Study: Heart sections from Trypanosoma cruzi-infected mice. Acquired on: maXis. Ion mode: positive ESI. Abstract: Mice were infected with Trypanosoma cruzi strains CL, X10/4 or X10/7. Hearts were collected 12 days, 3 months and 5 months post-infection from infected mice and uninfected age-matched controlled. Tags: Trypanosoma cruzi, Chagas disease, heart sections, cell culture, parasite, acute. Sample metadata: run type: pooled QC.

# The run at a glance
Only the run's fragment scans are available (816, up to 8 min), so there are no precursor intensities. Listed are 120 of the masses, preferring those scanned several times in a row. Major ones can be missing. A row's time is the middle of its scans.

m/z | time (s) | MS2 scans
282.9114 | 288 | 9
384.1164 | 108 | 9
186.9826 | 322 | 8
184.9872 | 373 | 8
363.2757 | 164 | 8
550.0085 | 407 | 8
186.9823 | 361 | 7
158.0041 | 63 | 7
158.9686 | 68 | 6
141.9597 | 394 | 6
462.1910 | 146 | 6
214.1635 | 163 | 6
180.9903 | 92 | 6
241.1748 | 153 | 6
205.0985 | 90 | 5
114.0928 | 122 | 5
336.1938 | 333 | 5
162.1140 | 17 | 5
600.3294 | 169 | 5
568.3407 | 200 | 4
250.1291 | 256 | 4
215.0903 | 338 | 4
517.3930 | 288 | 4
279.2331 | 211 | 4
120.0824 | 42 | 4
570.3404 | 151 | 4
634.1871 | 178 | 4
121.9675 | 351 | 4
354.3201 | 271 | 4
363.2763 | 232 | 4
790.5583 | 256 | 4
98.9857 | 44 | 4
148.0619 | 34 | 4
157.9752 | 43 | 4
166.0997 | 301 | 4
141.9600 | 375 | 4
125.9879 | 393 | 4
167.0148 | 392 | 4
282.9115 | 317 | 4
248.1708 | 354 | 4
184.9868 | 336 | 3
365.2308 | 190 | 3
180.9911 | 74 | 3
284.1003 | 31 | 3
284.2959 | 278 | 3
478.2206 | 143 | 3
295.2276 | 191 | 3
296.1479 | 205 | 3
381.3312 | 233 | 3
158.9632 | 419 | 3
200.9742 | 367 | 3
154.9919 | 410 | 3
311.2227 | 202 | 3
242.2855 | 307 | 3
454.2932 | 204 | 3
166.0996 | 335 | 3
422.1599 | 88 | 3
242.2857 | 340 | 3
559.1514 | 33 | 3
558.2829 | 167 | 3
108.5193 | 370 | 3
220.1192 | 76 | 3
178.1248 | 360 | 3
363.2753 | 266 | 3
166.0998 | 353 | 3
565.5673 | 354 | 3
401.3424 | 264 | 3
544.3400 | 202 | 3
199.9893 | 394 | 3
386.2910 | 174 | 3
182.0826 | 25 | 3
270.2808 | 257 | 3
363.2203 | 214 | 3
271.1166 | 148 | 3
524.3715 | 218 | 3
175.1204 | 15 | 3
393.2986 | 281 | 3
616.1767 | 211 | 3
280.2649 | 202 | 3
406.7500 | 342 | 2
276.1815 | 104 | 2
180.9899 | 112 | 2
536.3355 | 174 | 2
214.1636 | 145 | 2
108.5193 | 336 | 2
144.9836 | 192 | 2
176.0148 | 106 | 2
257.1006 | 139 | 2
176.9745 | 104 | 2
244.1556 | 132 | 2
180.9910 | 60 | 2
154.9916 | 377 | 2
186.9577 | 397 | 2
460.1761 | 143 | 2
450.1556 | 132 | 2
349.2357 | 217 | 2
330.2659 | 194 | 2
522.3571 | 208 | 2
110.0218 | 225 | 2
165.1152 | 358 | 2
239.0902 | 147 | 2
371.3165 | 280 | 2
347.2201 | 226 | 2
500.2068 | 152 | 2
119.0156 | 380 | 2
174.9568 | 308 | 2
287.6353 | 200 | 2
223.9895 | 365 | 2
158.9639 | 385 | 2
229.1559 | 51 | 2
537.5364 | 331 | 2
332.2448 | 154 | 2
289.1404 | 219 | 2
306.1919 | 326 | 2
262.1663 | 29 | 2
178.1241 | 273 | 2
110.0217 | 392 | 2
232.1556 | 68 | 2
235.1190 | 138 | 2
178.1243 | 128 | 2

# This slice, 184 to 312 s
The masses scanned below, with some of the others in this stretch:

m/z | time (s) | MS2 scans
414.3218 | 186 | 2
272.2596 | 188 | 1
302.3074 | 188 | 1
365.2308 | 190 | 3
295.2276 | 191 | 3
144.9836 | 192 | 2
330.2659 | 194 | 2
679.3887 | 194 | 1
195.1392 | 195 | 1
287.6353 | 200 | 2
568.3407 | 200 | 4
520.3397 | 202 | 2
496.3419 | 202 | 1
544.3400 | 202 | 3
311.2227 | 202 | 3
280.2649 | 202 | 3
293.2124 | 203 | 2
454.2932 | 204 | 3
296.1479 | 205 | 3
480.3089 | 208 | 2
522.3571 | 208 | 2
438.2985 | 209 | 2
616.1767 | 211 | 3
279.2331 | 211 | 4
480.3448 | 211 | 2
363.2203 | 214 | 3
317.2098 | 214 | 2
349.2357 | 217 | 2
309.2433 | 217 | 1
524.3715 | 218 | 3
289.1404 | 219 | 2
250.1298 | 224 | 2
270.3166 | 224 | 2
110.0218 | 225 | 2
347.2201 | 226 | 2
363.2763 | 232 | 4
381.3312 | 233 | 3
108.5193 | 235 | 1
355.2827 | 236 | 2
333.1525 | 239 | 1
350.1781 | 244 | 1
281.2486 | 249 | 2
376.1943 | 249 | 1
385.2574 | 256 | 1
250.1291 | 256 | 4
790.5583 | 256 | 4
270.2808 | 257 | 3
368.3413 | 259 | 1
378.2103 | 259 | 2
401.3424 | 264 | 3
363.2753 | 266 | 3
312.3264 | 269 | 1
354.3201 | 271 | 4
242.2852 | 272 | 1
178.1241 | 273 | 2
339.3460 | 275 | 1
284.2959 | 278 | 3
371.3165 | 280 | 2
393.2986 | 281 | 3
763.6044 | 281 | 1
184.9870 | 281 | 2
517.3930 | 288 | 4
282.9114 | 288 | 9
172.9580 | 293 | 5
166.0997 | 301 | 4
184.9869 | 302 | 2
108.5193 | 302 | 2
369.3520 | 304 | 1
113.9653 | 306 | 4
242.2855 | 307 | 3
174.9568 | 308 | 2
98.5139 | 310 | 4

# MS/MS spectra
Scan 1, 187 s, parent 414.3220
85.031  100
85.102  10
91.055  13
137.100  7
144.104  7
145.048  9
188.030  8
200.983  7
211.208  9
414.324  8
Fragments are those of a acylcarnitine. Mass fits CAR 16:1;O, C23H43NO5, as [M+H]+.
Annotated peaks:
414.324 = precursor
211.208 = C14H27O+
144.104 = C7H14NO2+
91.055 = C7H7+
85.102 = C6H13+
85.031 = C4H5O2+

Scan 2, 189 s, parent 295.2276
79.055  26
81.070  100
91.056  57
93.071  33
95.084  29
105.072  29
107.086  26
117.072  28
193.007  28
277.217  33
Ion formula C18H31O3+; adduct and structure open. Confidence 1.00.
Annotated peaks:
277.217 = C18H29O2+
117.072 = C9H9+
107.086 = C8H11+
105.072 = C8H9+
93.071 = C7H9+
91.056 = C7H7+
81.070 = C6H9+
79.055 = C6H7+

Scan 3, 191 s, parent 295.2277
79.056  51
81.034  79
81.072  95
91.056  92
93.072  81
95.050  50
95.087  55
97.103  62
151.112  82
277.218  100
Ion formula C18H31O3+; adduct and structure open. Confidence 0.99.
Annotated peaks:
277.218 = C18H29O2+
151.112 = C10H15O+
97.103 = C7H13+
95.087 = C7H11+
95.050 = C6H7O+
93.072 = C7H9+
91.056 = C7H7+
81.072 = C6H9+
81.034 = C5H5O+
79.056 = C6H7+

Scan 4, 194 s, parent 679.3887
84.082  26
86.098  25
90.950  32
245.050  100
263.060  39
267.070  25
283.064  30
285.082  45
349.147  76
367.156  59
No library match. No formula scored well. Small ions: 86.098 C5H12N+, 84.082 C5H10N+. Commonly read as 86.098 (leucine or isoleucine immonium), 84.082 (lysine or pipecolate immonium), though other structures fit.

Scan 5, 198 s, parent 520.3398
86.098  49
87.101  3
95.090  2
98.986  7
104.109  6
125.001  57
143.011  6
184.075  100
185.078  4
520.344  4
Level 3: LPC 18:2 | C26H50NO7P | [M+H]+.
Annotated peaks:
520.344 = precursor
184.075 = C5H15NO4P+
143.011 = C2H8O5P+
125.001 = C2H6O4P+
104.109 = C5H14NO+
98.986 = H4O4P+
86.098 = C5H12N+

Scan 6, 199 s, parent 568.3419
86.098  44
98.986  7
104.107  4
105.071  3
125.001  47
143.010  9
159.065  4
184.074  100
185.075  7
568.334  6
Lipid: LPC 22:6 (C30H50NO7P, [M+H]+).
Annotated peaks:
184.074 = C5H15NO4P+
143.010 = C2H8O5P+
125.001 = C2H6O4P+
98.986 = H4O4P+
86.098 = C5H12N+

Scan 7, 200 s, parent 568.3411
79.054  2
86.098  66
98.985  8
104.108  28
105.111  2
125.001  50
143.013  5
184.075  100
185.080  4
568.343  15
[M+H]+ of LPC 22:6, C30H50NO7P (rule-based lipid annotation).
Annotated peaks:
568.343 = precursor
184.075 = C5H15NO4P+
125.001 = C2H6O4P+
104.108 = C5H14NO+
98.985 = H4O4P+
86.098 = C5H12N+

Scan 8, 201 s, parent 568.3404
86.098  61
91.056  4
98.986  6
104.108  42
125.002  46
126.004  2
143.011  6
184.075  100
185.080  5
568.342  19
Level 3: LPC 22:6 | C30H50NO7P | [M+H]+.
Annotated peaks:
568.342 = precursor
184.075 = C5H15NO4P+
143.011 = C2H8O5P+
125.002 = C2H6O4P+
104.108 = C5H14NO+
98.986 = H4O4P+
91.056 = C7H7+
86.098 = C5H12N+

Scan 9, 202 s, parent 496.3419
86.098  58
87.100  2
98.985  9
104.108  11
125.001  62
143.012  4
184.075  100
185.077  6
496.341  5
Level 3: LPC 16:0 | C24H50NO7P | [M+H]+.
Annotated peaks:
496.341 = precursor
184.075 = C5H15NO4P+
143.012 = C2H8O5P+
125.001 = C2H6O4P+
104.108 = C5H14NO+
98.985 = H4O4P+
86.098 = C5H12N+

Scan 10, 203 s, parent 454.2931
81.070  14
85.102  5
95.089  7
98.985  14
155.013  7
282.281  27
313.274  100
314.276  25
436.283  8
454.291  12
lysophosphatidylethanolamine; LPE 16:0; C21H44NO7P; [M+H]+.
Annotated peaks:
436.283 = C21H43NO6P+
313.274 = C19H37O3+
282.281 = C18H36NO+
98.985 = H4O4P+
85.102 = C6H13+
81.070 = C6H9+

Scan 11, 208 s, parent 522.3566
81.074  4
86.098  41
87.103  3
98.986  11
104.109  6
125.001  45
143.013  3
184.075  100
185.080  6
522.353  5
Level 3: LPC 18:1 | C26H52NO7P | [M+H]+.
Annotated peaks:
184.075 = C5H15NO4P+
125.001 = C2H6O4P+
104.109 = C5H14NO+
98.986 = H4O4P+
86.098 = C5H12N+

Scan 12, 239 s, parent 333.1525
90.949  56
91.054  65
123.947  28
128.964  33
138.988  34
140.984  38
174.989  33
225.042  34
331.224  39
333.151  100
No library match. No formula scored well.

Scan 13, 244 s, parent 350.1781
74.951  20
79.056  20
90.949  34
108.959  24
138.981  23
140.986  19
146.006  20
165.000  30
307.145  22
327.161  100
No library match. No formula scored well. Small ions: 79.056 C6H7+.

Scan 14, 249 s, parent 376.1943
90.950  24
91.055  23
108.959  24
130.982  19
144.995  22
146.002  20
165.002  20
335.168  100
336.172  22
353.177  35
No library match. No formula scored well.

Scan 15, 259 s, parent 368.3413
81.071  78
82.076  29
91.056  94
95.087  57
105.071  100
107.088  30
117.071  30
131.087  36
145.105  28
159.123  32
Ion formula probably C27H43+. The selected precursor is its M+1 isotope peak. Confidence 0.82.

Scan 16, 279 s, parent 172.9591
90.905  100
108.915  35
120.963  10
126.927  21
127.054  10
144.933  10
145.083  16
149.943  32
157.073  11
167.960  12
Reads as inorganic or metal-containing ion. Confidence 0.80.

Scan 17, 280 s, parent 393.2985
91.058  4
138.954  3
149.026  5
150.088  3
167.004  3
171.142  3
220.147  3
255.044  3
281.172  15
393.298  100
Ion formula probably C22H42NaO4+. This ion alone may not settle the call.

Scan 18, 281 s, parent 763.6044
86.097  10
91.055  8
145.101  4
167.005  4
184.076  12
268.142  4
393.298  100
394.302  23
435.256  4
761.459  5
Ion formula probably C41H84N2O8P+.

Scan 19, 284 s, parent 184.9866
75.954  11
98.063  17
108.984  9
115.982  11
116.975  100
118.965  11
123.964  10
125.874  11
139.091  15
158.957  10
Reads as inorganic or metal-containing ion. A better scan would help confirm this. Confidence 0.78.

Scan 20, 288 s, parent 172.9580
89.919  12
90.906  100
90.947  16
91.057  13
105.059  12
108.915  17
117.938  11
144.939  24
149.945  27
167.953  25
Reads as inorganic or metal-containing ion. Confidence 0.80.

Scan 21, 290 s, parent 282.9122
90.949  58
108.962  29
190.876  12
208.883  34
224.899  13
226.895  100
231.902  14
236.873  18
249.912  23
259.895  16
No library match. No formula scored well. Mass differences fit C2H6O to 236.873.

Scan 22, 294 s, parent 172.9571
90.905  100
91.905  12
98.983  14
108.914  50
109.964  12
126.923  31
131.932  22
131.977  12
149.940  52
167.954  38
Reads as inorganic or metal-containing ion. A better scan would help confirm this. Confidence 0.78.

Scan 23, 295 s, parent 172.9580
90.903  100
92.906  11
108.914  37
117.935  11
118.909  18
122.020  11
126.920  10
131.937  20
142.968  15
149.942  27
Reads as inorganic or metal-containing ion. Confidence 0.80.

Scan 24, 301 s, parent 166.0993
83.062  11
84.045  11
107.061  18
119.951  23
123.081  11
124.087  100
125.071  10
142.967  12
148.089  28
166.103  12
Ion formula probably C8H12N3O+. A better scan would help confirm this. Confidence 0.71.
Annotated peaks:
148.089 = C8H10N3+
125.071 = C6H9N2O+
124.087 = C6H10N3+
107.061 = C6H7N2+
84.045 = C4H6NO+
83.062 = C4H7N2+
Structure candidates for C8H11N3O [M+H]+, most likely first:
CC(=O)Nc1cnc(C)nc1C (in silico), p=0.05
N-(2,5-dimethylpyrimidin-4-yl)acetamide, CC(=O)Nc1nc(C)ncc1C (in silico), p=0.04
N-(4,6-dimethylpyrimidin-2-yl)acetamide, CC(=O)Nc1nc(C)cc(C)n1, p=0.04
1-(4,6-dimethyl-1,3,5-triazin-2-yl)propan-2-one, CC(=O)Cc1nc(C)nc(C)n1, p=0.04
other, p=0.83

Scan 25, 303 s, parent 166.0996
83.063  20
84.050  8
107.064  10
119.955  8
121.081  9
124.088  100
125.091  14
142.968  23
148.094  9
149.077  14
C8H12N3O+; most likely C8H11N3O as [M+H]+. No structure assigned. A better scan would help confirm this. Confidence 0.80.
Annotated peaks:
124.088 = C6H10N3+
83.063 = C4H7N2+

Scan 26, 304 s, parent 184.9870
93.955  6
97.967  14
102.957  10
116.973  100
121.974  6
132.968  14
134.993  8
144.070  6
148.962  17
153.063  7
Reads as inorganic or metal-containing ion. A better scan would help confirm this. Confidence 0.77.

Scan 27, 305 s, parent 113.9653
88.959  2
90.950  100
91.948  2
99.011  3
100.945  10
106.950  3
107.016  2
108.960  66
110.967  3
Reads as iron adduct ion (FeC2H4NO+). Confidence 0.96.

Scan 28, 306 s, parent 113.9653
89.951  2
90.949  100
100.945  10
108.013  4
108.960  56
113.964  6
Reads as iron adduct ion (FeC2H4NO+). Confidence 0.96.

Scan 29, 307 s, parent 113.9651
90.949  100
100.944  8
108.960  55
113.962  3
Reads as iron adduct ion (FeC2H4NO+). A better scan would help confirm this. Confidence 0.94.

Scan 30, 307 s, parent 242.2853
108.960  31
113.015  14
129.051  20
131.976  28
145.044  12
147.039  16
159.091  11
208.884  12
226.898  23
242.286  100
Ion formula probably C16H36N+. Much of the strong signal is not assigned to this ion.

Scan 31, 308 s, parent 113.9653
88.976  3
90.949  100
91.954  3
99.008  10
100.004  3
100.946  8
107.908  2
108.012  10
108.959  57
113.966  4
Reads as iron adduct ion (FeC2H4NO+). Confidence 0.96.

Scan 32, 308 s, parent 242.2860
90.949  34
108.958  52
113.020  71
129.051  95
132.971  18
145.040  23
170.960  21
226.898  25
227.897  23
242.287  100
Ion formula probably C16H36N+. A better scan would help confirm this. Much of the strong signal is not assigned to this ion.

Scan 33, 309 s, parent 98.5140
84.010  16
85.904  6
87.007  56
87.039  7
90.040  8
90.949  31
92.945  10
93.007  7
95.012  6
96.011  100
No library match. No formula scored well.

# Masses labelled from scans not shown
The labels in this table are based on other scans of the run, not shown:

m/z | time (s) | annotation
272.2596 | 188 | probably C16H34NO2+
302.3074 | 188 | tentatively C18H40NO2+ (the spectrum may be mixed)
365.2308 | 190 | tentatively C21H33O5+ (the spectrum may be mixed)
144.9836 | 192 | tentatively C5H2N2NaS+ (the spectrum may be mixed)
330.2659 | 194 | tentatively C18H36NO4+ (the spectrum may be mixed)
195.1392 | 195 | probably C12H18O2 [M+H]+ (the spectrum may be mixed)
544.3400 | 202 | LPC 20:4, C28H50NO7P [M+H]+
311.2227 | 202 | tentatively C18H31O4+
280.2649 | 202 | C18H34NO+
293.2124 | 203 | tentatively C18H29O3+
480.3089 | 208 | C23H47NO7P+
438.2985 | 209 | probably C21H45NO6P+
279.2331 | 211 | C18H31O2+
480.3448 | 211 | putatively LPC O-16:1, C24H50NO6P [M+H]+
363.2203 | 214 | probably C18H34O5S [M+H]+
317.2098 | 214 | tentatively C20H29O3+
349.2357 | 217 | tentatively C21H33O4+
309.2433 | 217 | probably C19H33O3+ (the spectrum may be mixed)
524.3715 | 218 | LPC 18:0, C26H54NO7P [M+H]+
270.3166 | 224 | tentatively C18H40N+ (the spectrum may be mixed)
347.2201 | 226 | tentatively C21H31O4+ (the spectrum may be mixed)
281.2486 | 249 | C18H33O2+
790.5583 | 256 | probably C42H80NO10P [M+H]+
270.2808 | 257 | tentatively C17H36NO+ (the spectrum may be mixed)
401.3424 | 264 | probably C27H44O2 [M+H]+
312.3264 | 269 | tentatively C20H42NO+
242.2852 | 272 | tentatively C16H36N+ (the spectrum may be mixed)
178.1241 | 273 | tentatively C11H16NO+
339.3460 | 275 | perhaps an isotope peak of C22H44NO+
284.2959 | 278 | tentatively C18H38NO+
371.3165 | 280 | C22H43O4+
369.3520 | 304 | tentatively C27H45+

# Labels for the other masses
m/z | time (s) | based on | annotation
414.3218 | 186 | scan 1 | CAR 16:1;O, C23H43NO5 [M+H]+
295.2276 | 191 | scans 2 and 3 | C18H31O3+
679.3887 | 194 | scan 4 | not assigned
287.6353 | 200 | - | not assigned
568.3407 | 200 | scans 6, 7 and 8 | LPC 22:6, C30H50NO7P [M+H]+
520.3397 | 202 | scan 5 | LPC 18:2, C26H50NO7P [M+H]+
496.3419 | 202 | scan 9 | LPC 16:0, C24H50NO7P [M+H]+
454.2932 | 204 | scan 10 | LPE 16:0, C21H44NO7P [M+H]+
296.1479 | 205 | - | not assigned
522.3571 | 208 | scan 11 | LPC 18:1, C26H52NO7P [M+H]+
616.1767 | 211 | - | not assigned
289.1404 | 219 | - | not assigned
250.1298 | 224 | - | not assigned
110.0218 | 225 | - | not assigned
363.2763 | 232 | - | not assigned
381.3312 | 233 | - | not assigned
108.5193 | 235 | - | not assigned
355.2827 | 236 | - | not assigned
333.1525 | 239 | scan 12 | not assigned
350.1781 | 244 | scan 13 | not assigned
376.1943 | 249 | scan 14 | not assigned
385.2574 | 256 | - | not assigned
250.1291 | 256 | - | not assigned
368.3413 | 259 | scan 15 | perhaps an isotope peak of C27H43+
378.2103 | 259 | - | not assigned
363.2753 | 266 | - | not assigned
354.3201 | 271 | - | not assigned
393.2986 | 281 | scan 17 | tentatively C22H42NaO4+
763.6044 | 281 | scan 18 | tentatively C41H84N2O8P+
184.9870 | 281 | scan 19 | probably an inorganic or metal-containing ion
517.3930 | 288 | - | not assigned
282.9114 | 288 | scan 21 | not assigned
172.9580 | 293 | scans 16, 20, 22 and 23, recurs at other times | probably an inorganic or metal-containing ion (perhaps background, or a peak's tail)
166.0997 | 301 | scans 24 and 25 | probably C8H11N3O [M+H]+
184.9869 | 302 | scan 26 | probably an inorganic or metal-containing ion
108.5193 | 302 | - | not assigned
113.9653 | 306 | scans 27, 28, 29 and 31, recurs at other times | probably an iron adduct ion (perhaps background, or a peak's tail)
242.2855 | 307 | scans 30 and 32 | tentatively C16H36N+ (the spectrum may be mixed)
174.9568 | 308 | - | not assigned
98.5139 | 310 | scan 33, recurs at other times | not assigned (perhaps background, or a peak's tail)